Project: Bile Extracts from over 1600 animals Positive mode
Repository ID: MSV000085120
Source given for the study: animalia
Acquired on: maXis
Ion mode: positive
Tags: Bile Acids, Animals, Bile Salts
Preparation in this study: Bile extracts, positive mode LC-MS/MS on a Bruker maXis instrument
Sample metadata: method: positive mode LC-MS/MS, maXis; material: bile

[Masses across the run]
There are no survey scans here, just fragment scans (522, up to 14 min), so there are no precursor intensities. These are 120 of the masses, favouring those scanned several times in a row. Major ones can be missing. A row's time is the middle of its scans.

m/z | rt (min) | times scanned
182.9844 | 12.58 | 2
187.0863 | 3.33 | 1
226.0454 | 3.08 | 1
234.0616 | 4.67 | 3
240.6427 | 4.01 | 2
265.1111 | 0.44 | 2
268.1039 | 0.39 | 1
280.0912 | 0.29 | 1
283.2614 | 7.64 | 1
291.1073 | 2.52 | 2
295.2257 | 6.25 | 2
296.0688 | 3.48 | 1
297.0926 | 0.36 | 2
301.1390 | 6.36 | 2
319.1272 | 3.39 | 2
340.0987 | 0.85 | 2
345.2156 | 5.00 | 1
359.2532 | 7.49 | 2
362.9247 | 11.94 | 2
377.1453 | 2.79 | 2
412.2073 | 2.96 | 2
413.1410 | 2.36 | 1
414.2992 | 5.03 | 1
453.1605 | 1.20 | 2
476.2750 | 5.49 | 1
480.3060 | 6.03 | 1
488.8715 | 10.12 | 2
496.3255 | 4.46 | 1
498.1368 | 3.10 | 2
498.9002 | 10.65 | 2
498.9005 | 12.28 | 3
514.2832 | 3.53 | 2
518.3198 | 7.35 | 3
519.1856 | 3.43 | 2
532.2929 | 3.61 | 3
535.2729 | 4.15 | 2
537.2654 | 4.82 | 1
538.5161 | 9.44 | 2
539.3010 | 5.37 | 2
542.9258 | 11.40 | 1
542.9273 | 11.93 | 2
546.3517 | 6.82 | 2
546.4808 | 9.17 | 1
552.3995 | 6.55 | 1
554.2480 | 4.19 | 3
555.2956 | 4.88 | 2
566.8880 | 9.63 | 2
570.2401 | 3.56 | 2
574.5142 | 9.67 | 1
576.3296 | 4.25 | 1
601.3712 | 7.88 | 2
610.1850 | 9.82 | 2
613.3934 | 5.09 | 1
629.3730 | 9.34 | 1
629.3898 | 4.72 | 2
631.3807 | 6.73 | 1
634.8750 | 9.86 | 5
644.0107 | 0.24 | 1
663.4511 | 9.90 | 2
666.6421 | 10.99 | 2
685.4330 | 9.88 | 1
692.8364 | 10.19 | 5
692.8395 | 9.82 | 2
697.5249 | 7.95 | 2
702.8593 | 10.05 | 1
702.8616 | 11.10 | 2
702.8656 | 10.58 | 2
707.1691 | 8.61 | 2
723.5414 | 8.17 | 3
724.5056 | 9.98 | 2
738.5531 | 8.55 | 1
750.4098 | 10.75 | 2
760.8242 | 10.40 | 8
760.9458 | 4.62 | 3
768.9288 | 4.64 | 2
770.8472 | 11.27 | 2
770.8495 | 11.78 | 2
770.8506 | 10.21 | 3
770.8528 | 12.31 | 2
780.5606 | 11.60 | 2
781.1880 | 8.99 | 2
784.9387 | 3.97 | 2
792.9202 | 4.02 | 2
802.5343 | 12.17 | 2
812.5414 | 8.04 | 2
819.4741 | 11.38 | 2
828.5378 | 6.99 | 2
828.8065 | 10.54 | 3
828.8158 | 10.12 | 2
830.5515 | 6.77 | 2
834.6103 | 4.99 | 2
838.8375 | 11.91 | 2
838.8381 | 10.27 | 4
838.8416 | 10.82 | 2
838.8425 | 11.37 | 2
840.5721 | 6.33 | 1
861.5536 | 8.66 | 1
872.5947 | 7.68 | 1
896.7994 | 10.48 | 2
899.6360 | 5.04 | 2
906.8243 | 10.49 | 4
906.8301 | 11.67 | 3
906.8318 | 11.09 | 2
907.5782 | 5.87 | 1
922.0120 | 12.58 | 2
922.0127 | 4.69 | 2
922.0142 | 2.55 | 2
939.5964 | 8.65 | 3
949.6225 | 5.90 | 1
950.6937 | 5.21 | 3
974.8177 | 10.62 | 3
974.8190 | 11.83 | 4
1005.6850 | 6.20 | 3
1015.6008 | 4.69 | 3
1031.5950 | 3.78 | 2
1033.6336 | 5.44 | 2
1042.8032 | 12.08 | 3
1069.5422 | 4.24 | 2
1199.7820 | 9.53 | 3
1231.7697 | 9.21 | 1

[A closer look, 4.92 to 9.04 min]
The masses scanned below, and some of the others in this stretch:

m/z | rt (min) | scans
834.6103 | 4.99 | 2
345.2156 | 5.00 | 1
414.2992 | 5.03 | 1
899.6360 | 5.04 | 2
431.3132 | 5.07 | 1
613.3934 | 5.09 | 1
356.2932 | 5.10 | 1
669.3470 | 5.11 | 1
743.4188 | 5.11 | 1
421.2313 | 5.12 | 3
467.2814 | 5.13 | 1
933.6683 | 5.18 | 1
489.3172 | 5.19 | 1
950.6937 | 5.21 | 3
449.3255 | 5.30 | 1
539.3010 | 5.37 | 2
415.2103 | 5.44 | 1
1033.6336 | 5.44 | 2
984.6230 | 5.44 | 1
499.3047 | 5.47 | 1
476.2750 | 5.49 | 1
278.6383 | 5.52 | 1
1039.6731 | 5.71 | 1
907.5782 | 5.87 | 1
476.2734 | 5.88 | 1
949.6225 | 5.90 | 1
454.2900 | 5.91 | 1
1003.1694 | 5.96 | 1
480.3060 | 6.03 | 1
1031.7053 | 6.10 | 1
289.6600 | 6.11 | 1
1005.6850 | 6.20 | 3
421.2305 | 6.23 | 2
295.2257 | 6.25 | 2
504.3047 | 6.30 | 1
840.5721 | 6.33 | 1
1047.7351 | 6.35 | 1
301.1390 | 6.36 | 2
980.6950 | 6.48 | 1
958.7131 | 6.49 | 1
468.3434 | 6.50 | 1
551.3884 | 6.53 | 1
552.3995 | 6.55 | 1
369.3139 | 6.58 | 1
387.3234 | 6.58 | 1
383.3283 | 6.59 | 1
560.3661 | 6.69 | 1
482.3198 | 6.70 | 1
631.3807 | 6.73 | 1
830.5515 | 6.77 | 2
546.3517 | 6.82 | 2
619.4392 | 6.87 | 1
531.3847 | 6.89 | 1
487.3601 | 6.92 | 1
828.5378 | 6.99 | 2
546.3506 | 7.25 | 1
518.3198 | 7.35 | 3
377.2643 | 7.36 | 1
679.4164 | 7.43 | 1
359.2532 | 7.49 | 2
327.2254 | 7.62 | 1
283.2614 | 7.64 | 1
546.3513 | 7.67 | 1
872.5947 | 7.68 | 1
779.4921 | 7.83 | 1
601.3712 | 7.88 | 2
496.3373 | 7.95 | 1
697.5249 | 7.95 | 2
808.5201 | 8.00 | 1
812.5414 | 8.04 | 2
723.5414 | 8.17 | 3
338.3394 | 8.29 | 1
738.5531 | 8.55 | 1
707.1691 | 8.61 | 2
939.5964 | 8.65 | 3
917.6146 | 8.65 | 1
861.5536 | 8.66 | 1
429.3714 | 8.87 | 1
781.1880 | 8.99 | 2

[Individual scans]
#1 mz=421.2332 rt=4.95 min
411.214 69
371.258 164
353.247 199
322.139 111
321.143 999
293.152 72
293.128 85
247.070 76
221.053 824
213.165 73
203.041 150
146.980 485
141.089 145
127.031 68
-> [M+Na]+ of C18H39O7P; best candidate, uncertain: Tri(butoxyethyl)phosphate, CCCCOCCOP(=O)(OCCOCCCC)OCCOCCCC. (p = 0.58). Likely class: Organic phosphoric acids and derivatives.
Peak assignments:
  353.247 = C17H38O5P+ (loss of CHNaO2)
  321.143 = C12H27NaO6P+
  293.152 = C13H26O5P+
  247.070 = C8H17NaO5P+
  221.053 = C6H15NaO5P+
  213.165 = C16H21+
  146.980 = C2H5NaO4P+
  141.089 = C6H14NaO2+
Ranked candidates for C18H39O7P [M+Na]+:
  Tri(butoxyethyl)phosphate, CCCCOCCOP(=O)(OCCOCCCC)OCCOCCCC: 65%
  not listed: 35%

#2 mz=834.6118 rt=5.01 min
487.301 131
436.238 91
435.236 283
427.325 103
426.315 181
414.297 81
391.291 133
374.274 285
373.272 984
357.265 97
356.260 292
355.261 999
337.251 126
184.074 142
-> Ion formula probably C48H84NO10+. Another ion of the same compound would help confirm this. (p = 0.71).
Peak assignments:
  487.301 = C29H43O6+
  435.236 = C24H35O7+
  426.315 = C31H40N+
  414.297 = C26H40NO3+
  373.272 = C24H37O3+
  356.260 = C23H34NO2+
  355.261 = C24H35O2+
  337.251 = C24H33O+

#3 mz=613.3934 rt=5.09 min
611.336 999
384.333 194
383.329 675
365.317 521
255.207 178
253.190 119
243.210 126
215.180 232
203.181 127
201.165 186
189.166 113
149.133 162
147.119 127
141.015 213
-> Composition C33H57O10+; not identified further. This scan alone may not settle the call. Some main peaks are unassigned, so the spectrum may be mixed.

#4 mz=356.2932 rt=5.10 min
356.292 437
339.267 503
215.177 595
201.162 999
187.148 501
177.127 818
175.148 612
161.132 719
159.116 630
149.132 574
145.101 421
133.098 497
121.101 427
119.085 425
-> Ion formula probably C24H38NO+. (p = 0.69).
Peak assignments:
  356.292 = C24H38NO+ precursor
  339.267 = C24H35O+ (loss of NH3)
  215.177 = C16H23+
  201.162 = C15H21+
  187.148 = C14H19+
  177.127 = C12H17O+
  175.148 = C13H19+
  161.132 = C12H17+
  159.116 = C12H15+
  149.132 = C11H17+
  145.101 = C11H13+
  121.101 = C9H13+
  119.085 = C9H11+
Ranked candidates for C24H41NO3 [M+H-2H2O]+:
  CC(CCC(N)=O)C1CCC2C3C(O)CC4CC(O)CCC4(C)C3CCC12C: 23%
  CC(CCC(N)=O)C1CCC2C3CC(O)C4CC(O)CCC4(C)C3CCC12C (in silico): 7%
  not listed: 70%

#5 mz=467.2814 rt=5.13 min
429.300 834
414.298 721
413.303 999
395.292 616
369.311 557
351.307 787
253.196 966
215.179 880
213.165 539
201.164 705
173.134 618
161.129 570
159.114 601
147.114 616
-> Composition C26H43O5S+; not identified further. This scan alone may not settle the call. (p = 0.95).
Peak assignments:
  369.311 = C26H41O+ (loss of H2O4S)
  351.307 = C23H43S+
  215.179 = C16H23+
  201.164 = C15H21+
  173.134 = C10H21S+

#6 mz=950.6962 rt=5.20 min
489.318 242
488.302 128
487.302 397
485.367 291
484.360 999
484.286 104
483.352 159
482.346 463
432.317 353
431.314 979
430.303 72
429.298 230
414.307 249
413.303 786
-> [2M+NH4]+ of C27H46O6; a weak lead is CC(CCCC(CO)C(=O)O)C1CCC2C3C(O)CC4CC(O)CCC4(C)C3CC(O)C12C or something close to it. (p = 0.63). Likely class: Steroids and steroid derivatives. Another ion of the same compound would help confirm this.
Peak assignments:
  489.318 = C29H45O6+
  482.346 = C27H48NO6+
  431.314 = C27H43O4+
  429.298 = C27H41O4+
  413.303 = C27H41O3+

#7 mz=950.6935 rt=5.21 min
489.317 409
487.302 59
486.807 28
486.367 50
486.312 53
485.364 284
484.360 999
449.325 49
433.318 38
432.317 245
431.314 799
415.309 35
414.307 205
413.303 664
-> Likely CC(CCCC(CO)C(=O)O)C1CCC2C3C(O)CC4CC(O)CCC4(C)C3CC(O)C12C or a close isomer (C27H46O6, [2M+NH4]+). (p = 0.70). Likely class: Steroids and steroid derivatives. Another ion of the same compound would help confirm this.
Peak assignments:
  486.312 = C36H40N+
  449.325 = C27H45O5+
  431.314 = C27H43O4+
  413.303 = C27H41O3+

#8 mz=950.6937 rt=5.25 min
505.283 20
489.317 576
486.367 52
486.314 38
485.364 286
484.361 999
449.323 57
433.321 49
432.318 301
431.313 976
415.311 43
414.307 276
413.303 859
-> Ion formula probably C54H96NO12+. Another ion of the same compound would help confirm this. (p = 0.71).
Peak assignments:
  484.361 = C27H50NO6+
  449.323 = C27H45O5+
  431.313 = C27H43O4+
  413.303 = C27H41O3+

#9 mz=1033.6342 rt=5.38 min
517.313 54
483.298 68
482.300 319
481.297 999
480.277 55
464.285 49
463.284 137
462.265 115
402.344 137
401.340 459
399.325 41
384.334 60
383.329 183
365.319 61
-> Ion formula probably C54H97O14S2+. (p = 0.83)

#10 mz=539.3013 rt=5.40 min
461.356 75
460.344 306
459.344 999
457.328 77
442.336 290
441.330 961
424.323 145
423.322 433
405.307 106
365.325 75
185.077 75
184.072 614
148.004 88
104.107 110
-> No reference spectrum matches. Formula: undetermined. Neutral losses: SO3 to 459.344. Low-mass fragments fit 104.107 C5H14NO+.

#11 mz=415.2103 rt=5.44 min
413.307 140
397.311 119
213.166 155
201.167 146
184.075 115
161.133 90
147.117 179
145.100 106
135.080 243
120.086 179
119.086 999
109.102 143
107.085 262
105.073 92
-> Ion formula probably C24H31O6+. (p = 0.87).
Peak assignments:
  161.133 = C12H17+
  147.117 = C11H15+
  145.100 = C11H13+
  135.080 = C9H11O+
  119.086 = C9H11+
  109.102 = C8H13+
  107.085 = C8H11+

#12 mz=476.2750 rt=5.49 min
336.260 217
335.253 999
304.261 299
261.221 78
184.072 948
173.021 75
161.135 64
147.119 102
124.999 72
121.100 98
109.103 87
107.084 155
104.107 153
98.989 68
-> Composition C23H43NO7P+; not identified further. (p = 1.00). Likely class: Glycerophospholipids.
Peak assignments:
  304.261 = C20H34NO+
  261.221 = C18H29O+
  184.072 = C5H15NO4P+
  124.999 = C2H6O4P+
  121.100 = C9H13+
  107.084 = C8H11+
  104.107 = C5H14NO+

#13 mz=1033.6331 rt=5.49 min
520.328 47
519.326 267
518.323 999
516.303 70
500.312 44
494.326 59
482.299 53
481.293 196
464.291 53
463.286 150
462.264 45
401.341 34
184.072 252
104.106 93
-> Ion formula probably C54H97O14S2+. This scan alone may not settle the call. (p = 0.81)

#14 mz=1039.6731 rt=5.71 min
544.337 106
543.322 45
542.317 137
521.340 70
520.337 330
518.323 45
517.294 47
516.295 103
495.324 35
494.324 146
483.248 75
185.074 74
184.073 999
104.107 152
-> Ion formula probably C52H101N2O14P2+. (p = 0.84). Likely class: Glycerophospholipids.
Peak assignments:
  104.107 = C5H14NO+

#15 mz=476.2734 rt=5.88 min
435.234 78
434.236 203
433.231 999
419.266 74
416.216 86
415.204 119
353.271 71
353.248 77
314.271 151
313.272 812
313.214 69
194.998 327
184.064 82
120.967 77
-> A weak lead: LPE 16:0, C21H44NO7P, [M+Na]+. (p = 0.64).
Peak assignments:
  433.231 = C19H39NaO7P+ (loss of C2H5N)
  416.216 = C18H36NNaO6P+ (loss of C3H8O)
  313.272 = C19H37O3+
  120.967 = C2H2O4P+

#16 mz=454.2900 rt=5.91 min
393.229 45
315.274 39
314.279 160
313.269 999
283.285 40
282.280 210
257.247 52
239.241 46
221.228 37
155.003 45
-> Comes out with scan 15, and the two masses fit one molecule, C21H44NO7P, as [M+Na]+ there and [M+H]+ here. Fragments are those of a lysophosphatidylethanolamine. Mass fits LPE 16:0, C21H44NO7P, as [M+H]+.
Peak assignments:
  282.280 = C18H36NO+
  257.247 = C16H33O2+

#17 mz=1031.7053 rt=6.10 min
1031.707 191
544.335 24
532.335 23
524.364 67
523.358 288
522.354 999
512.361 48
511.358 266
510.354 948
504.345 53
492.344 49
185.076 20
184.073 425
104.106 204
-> Ion formula probably C49H106N2NaO14P2+. Another ion of the same compound would help confirm this. (p = 0.56).
Peak assignments:
  1031.707 = C49H106N2NaO14P2+ precursor
  104.106 = C5H14NO+

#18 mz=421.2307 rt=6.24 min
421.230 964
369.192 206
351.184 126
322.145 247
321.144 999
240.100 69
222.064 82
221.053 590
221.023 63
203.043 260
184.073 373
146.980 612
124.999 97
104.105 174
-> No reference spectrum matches. Formula candidates: C22H33N2O6+ 0.15. Low-mass fragments fit 104.105 C5H14NO+.

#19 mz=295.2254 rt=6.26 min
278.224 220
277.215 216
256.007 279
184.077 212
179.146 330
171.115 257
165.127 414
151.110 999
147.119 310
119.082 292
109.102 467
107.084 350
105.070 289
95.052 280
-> Composition C18H31O3+; not identified further. Some main peaks are unassigned, so the spectrum may be mixed.

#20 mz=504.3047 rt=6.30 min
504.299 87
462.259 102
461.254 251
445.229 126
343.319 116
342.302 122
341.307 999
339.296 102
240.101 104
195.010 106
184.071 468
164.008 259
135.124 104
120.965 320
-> Ion formula probably C23H48NNaO7P+. (p = 0.52). Likely class: Glycerophospholipids.
Peak assignments:
  504.299 = C23H48NNaO7P+ precursor
  445.229 = C20H39NaO7P+ (loss of C3H9N)
  343.319 = C21H43O3+
  342.302 = C20H40NO3+
  341.307 = C21H41O3+
  164.008 = C2H8NNaO4P+

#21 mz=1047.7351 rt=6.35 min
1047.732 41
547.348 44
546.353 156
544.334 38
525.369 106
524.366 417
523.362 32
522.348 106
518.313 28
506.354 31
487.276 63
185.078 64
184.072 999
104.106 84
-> Ion formula probably C52H109N2O14P2+. (p = 0.80). Likely class: Glycerophospholipids.
Peak assignments:
  1047.732 = C52H109N2O14P2+ precursor
  184.072 = C5H15NO4P+
  104.106 = C5H14NO+

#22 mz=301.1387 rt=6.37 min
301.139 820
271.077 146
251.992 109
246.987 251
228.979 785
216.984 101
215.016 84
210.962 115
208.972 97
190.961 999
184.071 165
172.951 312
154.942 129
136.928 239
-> Ion formula probably C16H22NaO4+. Another ion of the same compound would help confirm this. Some main peaks are unassigned, so the spectrum may be mixed.

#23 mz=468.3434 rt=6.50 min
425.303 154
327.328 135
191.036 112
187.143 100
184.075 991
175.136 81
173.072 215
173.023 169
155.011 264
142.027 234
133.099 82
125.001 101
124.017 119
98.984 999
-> Ion formula probably C23H51NO6P+. (p = 0.78).
Peak assignments:
  425.303 = C21H46O6P+ (loss of C2H5N)
  327.328 = C21H43O2+
  98.984 = H4O4P+

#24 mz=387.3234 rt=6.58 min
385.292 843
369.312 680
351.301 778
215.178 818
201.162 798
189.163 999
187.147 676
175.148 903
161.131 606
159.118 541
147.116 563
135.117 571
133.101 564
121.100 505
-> Ion formula probably C26H43O2+. (p = 0.89). Likely class: Steroids and steroid derivatives.
Peak assignments:
  369.312 = C26H41O+ (loss of H2O)
  351.301 = C26H39+ (loss of 2 H2O)
  215.178 = C16H23+
  201.162 = C15H21+
  189.163 = C14H21+
  187.147 = C14H19+
  175.148 = C13H19+
  161.131 = C12H17+
  147.116 = C11H15+
  135.117 = C10H15+
  133.101 = C10H13+
  121.100 = C9H13+
Ranked candidates:
  CCC(=O)CCC(C)C1CCC2C3CC=C4CC(O)CCC4(C)C3CCC12C as [M+H]+: 8%
  CC(=O)C(C)CC(C)C1CCC2C3C(O)CC4CC(O)CCC4(C)C3CCC12C as [M+H-H2O]+: 4%
  CC(=O)CCCC(C)C1CCC2C3CC=C4CC(O)CCC4(C)C3CCC12C as [M+H]+: 3%
  not listed: 85%

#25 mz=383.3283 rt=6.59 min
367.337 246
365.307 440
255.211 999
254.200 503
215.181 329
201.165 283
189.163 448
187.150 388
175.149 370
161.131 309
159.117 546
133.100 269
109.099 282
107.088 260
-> Composition C27H43O+; not identified further. This scan alone may not settle the call. (p = 0.95).
Peak assignments:
  255.211 = C19H27+
  201.165 = C15H21+
  189.163 = C14H21+
  175.149 = C13H19+
  161.131 = C12H17+
  159.117 = C12H15+
  133.100 = C10H13+
Ranked candidates for C27H42O [M+H]+:
  7-dehydrodesmosterol, CC(C)=CCCC(C)C1CCC2C3=CC=C4CC(O)CCC4(C)C3CCC21C: 9%
  CC(C)=CC=CC(C)C1CCC2C3CC=C4CC(O)CCC4(C)C3CCC12C: 7%
  Cholesta-5,20,24-trien-3-ol, (3.beta.)-, C=C(CCC=C(C)C)C1CCC2C3CC=C4CC(O)CCC4(C)C3CCC12C: 3%
  not listed: 81%

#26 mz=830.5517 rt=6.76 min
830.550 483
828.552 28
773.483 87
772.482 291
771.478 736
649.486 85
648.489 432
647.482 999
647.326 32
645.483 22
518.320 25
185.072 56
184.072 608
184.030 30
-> Likely the lipid PC 34:1;O3 (C42H82NO11P, [M+Na]+). (p = 0.81).
Peak assignments:
  830.550 = C42H82NNaO11P+ precursor
  771.478 = C39H73NaO11P+ (loss of C3H9N)

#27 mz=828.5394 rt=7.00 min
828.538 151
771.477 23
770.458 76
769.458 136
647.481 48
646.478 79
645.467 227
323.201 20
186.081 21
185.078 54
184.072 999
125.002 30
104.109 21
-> Ion formula probably C46H80NNaO8P+. This scan alone may not settle the call. (p = 0.60)

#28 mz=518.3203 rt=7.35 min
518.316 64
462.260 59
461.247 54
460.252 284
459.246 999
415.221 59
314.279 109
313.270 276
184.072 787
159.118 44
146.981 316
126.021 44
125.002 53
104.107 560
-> A weak lead: LPC 16:0, C24H50NO7P, [M+Na]+. (p = 0.62).
Peak assignments:
  518.316 = C24H50NNaO7P+ precursor
  462.260 = C20H42NNaO7P+ (loss of C4H8)
  459.246 = C21H41NaO7P+ (loss of C3H9N)
  415.221 = C19H37NaO6P+
  313.270 = C19H37O3+
  159.118 = C12H15+
  146.981 = C2H5NaO4P+
  104.107 = C5H14NO+

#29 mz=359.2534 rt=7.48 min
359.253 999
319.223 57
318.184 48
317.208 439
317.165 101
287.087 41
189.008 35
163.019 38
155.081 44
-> Likely formula C21H36O3 ([M+Na]+, ion C21H36NaO3+). This scan alone may not settle the call. (p = 0.85).
Peak assignments:
  359.253 = C21H36NaO3+ precursor
  317.208 = C18H30NaO3+ (loss of C3H6)

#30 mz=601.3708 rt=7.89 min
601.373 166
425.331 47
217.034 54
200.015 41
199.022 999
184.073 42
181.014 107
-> Likely formula C33H54O8 ([M+Na]+, ion C33H54NaO8+). (p = 0.80).
Peak assignments:
  601.373 = C33H54NaO8+ precursor
  217.034 = C8H9O7+
  181.014 = C8H5O5+
Ranked candidates for C33H54O8 [M+Na]+:
  CC(C)CC(=O)CC(C)C1CCC2C3CCC4CC(OC5OC(C(=O)O)C(O)C(O)C5O)CCC4(C)C3CCC12C: 12%
  not listed: 88%

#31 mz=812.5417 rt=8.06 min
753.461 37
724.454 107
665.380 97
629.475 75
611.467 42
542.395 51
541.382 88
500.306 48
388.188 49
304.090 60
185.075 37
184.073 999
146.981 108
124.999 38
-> Likely formula C44H78NO10P ([M+H]+, ion C44H79NO10P+). This scan alone may not settle the call. (p = 0.70).
Peak assignments:
  724.454 = C39H67NO9P+ (loss of C5H12O)
  542.395 = C30H57NO5P+
  184.073 = C5H15NO4P+

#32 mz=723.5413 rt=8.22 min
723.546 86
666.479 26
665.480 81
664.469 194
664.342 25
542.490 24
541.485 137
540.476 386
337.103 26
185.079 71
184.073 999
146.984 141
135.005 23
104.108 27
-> Ion formula probably C39H77N2NaO6P+. (p = 0.81). Likely class: Sphingolipids.
Peak assignments:
  723.546 = C39H77N2NaO6P+ precursor
  665.480 = C37H71NaO6P+ (loss of C2H6N2)
  664.469 = C36H68NNaO6P+ (loss of C3H9N)
  146.984 = C4H4O4P+

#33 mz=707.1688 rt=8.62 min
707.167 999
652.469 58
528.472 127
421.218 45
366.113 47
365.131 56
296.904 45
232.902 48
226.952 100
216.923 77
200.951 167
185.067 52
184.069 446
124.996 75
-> Reads as siloxane background ion. This scan alone may not settle the call. (p = 0.93)

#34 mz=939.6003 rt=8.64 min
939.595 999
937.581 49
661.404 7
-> Ion formula probably C51H88O13P+. This scan alone may not settle the call.

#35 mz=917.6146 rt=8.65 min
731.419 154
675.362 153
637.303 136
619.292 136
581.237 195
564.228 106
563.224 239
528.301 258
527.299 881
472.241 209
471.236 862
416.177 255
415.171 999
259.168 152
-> [M+H]+ of C56H84O10; best candidate, uncertain: CC(C)(C)c1cc(CCC(=O)OCC(CO)(COC(=O)CCc2cc(C(C)(C)C)c(O)c(C(C)(C)C)c2)COC(=O)CCc2cc(C(C)(C)C)c(O)c(C(C)(C)C)c2)cc(C(C)(C)C)c1O. This scan alone may not settle the call. (p = 0.66).
Peak assignments:
  731.419 = C44H59O9+
  637.303 = C36H45O10+
  619.292 = C36H43O9+
  581.237 = C32H37O10+
  563.224 = C32H35O9+
  527.299 = C31H43O7+
  471.236 = C27H35O7+
  259.168 = C17H23O2+
Ranked candidates for C56H84O10 [M+H]+:
  CC(C)(C)c1cc(CCC(=O)OCC(CO)(COC(=O)CCc2cc(C(C)(C)C)c(O)c(C(C)(C)C)c2)COC(=O)CCc2cc(C(C)(C)C)c(O)c(C(C)(C)C)c2)cc(C(C)(C)C)c1O: 66%
  not listed: 34%

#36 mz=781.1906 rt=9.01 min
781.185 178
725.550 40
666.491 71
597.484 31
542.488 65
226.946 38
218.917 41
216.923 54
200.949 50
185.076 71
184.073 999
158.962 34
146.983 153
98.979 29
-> Reads as siloxane background ion. This scan alone may not settle the call. (p = 0.91)

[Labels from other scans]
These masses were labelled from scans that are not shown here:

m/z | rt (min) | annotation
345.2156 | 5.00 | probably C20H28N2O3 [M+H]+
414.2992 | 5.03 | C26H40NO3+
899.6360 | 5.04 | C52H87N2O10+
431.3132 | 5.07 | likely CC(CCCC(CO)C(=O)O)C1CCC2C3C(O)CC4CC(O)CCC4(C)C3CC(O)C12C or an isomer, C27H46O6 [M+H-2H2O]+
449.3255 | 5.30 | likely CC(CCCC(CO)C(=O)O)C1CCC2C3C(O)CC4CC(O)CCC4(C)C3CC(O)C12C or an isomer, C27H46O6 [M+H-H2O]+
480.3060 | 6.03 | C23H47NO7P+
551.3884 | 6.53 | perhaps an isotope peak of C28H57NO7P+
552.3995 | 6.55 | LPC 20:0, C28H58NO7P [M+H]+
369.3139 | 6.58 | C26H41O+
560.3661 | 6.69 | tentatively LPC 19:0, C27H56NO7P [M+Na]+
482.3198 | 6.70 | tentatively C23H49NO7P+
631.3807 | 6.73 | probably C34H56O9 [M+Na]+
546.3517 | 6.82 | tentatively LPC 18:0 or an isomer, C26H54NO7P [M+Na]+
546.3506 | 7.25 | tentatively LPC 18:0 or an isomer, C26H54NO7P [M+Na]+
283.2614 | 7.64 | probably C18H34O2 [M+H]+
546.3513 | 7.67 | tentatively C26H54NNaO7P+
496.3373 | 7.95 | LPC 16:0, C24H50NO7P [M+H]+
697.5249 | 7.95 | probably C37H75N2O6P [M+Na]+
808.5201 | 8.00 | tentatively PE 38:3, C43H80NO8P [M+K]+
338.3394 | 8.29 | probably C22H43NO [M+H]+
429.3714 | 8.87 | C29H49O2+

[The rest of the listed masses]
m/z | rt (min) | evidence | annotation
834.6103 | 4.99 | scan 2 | tentatively C48H84NO10+
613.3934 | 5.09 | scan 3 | probably C33H57O10+ (the spectrum may be mixed)
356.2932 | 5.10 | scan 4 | tentatively C24H38NO+
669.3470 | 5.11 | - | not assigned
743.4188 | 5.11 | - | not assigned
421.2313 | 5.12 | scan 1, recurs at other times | tentatively Tri(butoxyethyl)phosphate, C18H39O7P [M+Na]+, usually a lab contaminant (perhaps background, or a peak's tail)
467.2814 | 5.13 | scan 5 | probably C26H43O5S+
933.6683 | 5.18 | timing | probably [2M+H]+ of the molecule that gives 950.6937 (C27H46O6)
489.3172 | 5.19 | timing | probably [M+Na]+ of the molecule that gives 950.6937 (C27H46O6)
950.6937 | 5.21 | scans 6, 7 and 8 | likely CC(CCCC(CO)C(=O)O)C1CCC2C3C(O)CC4CC(O)CCC4(C)C3CC(O)C12C or an isomer, C27H46O6 [2M+NH4]+
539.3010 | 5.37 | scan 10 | not assigned
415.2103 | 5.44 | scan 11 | tentatively C24H31O6+
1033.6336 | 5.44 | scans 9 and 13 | tentatively C54H97O14S2+
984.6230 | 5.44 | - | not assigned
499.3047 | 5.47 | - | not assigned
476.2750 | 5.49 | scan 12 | C23H43NO7P+
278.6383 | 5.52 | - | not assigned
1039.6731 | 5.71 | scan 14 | tentatively C52H101N2O14P2+
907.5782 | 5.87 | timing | probably [2M+H]+ of the molecule that gives 454.2900 (LPE 16:0)
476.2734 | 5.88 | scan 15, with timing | probably [M+Na]+ of the molecule that gives 454.2900 (LPE 16:0)
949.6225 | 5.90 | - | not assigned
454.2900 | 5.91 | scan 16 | LPE 16:0, C21H44NO7P [M+H]+
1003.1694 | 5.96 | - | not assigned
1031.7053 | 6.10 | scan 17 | tentatively C49H106N2NaO14P2+
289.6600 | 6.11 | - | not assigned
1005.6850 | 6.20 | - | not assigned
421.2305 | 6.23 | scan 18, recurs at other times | not assigned (perhaps background, or a peak's tail)
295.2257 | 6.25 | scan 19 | probably C18H31O3+ (the spectrum may be mixed)
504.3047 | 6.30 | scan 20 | tentatively C23H48NNaO7P+
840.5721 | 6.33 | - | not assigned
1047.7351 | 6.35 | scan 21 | tentatively C52H109N2O14P2+
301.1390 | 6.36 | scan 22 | tentatively C16H22NaO4+ (the spectrum may be mixed)
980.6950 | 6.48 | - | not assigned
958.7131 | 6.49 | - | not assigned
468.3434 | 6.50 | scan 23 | tentatively C23H51NO6P+
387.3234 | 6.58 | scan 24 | tentatively C26H43O2+
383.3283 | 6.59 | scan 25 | probably C27H43O+
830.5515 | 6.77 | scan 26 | likely PC 34:1;O3, C42H82NO11P [M+Na]+
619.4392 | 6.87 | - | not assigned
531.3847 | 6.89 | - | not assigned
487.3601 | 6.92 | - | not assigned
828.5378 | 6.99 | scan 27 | tentatively C46H80NNaO8P+
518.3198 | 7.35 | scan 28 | tentatively LPC 16:0, C24H50NO7P [M+Na]+
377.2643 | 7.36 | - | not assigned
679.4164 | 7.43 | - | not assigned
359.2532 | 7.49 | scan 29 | probably C21H36O3 [M+Na]+
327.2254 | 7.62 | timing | probably [M+2Na-H]+ of the molecule that gives 283.2614 (C18H34O2)
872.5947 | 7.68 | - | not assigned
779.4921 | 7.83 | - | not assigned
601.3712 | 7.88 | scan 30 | probably C33H54O8 [M+Na]+
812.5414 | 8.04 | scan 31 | probably C44H78NO10P [M+H]+
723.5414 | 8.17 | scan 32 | tentatively C39H77N2NaO6P+
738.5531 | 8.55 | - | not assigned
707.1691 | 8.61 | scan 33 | probably a siloxane background ion
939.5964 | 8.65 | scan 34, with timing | tentatively C51H88O13P+, though it may just be [M+Na]+ of the molecule that gives 917.6146 (C56H84O10), usually a lab contaminant
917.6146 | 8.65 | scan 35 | tentatively CC(C)(C)c1cc(CCC(=O)OCC(CO)(COC(=O)CCc2cc(C(C)(C)C)c(O)c(C(C)(C)C)c2)COC(=O)CCc2cc(C(C)(C)C)c(O)c(C(C)(C)C)c2)cc(C(C)(C)C)c1O, C56H84O10 [M+H]+, usually a lab contaminant
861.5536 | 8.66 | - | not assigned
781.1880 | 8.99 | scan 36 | probably a siloxane background ion

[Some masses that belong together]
- At 5.21 min, 3 masses probably come from one molecule, likely CC(CCCC(CO)C(=O)O)C1CCC2C3C(O)CC4CC(O)CCC4(C)C3CC(O)C12C or an isomer (C27H46O6): 950.6937 [2M+NH4]+, 489.3172 [M+Na]+ and 933.6683 [2M+H]+.
- At 5.91 min, 3 masses probably come from one molecule, LPE 16:0 (C21H44NO7P): 454.2900 [M+H]+, 476.2734 [M+Na]+ and 907.5782 [2M+H]+.
- At 7.64 min, 2 masses probably come from one molecule, C18H34O2: 283.2614 [M+H]+ and 327.2254 [M+2Na-H]+.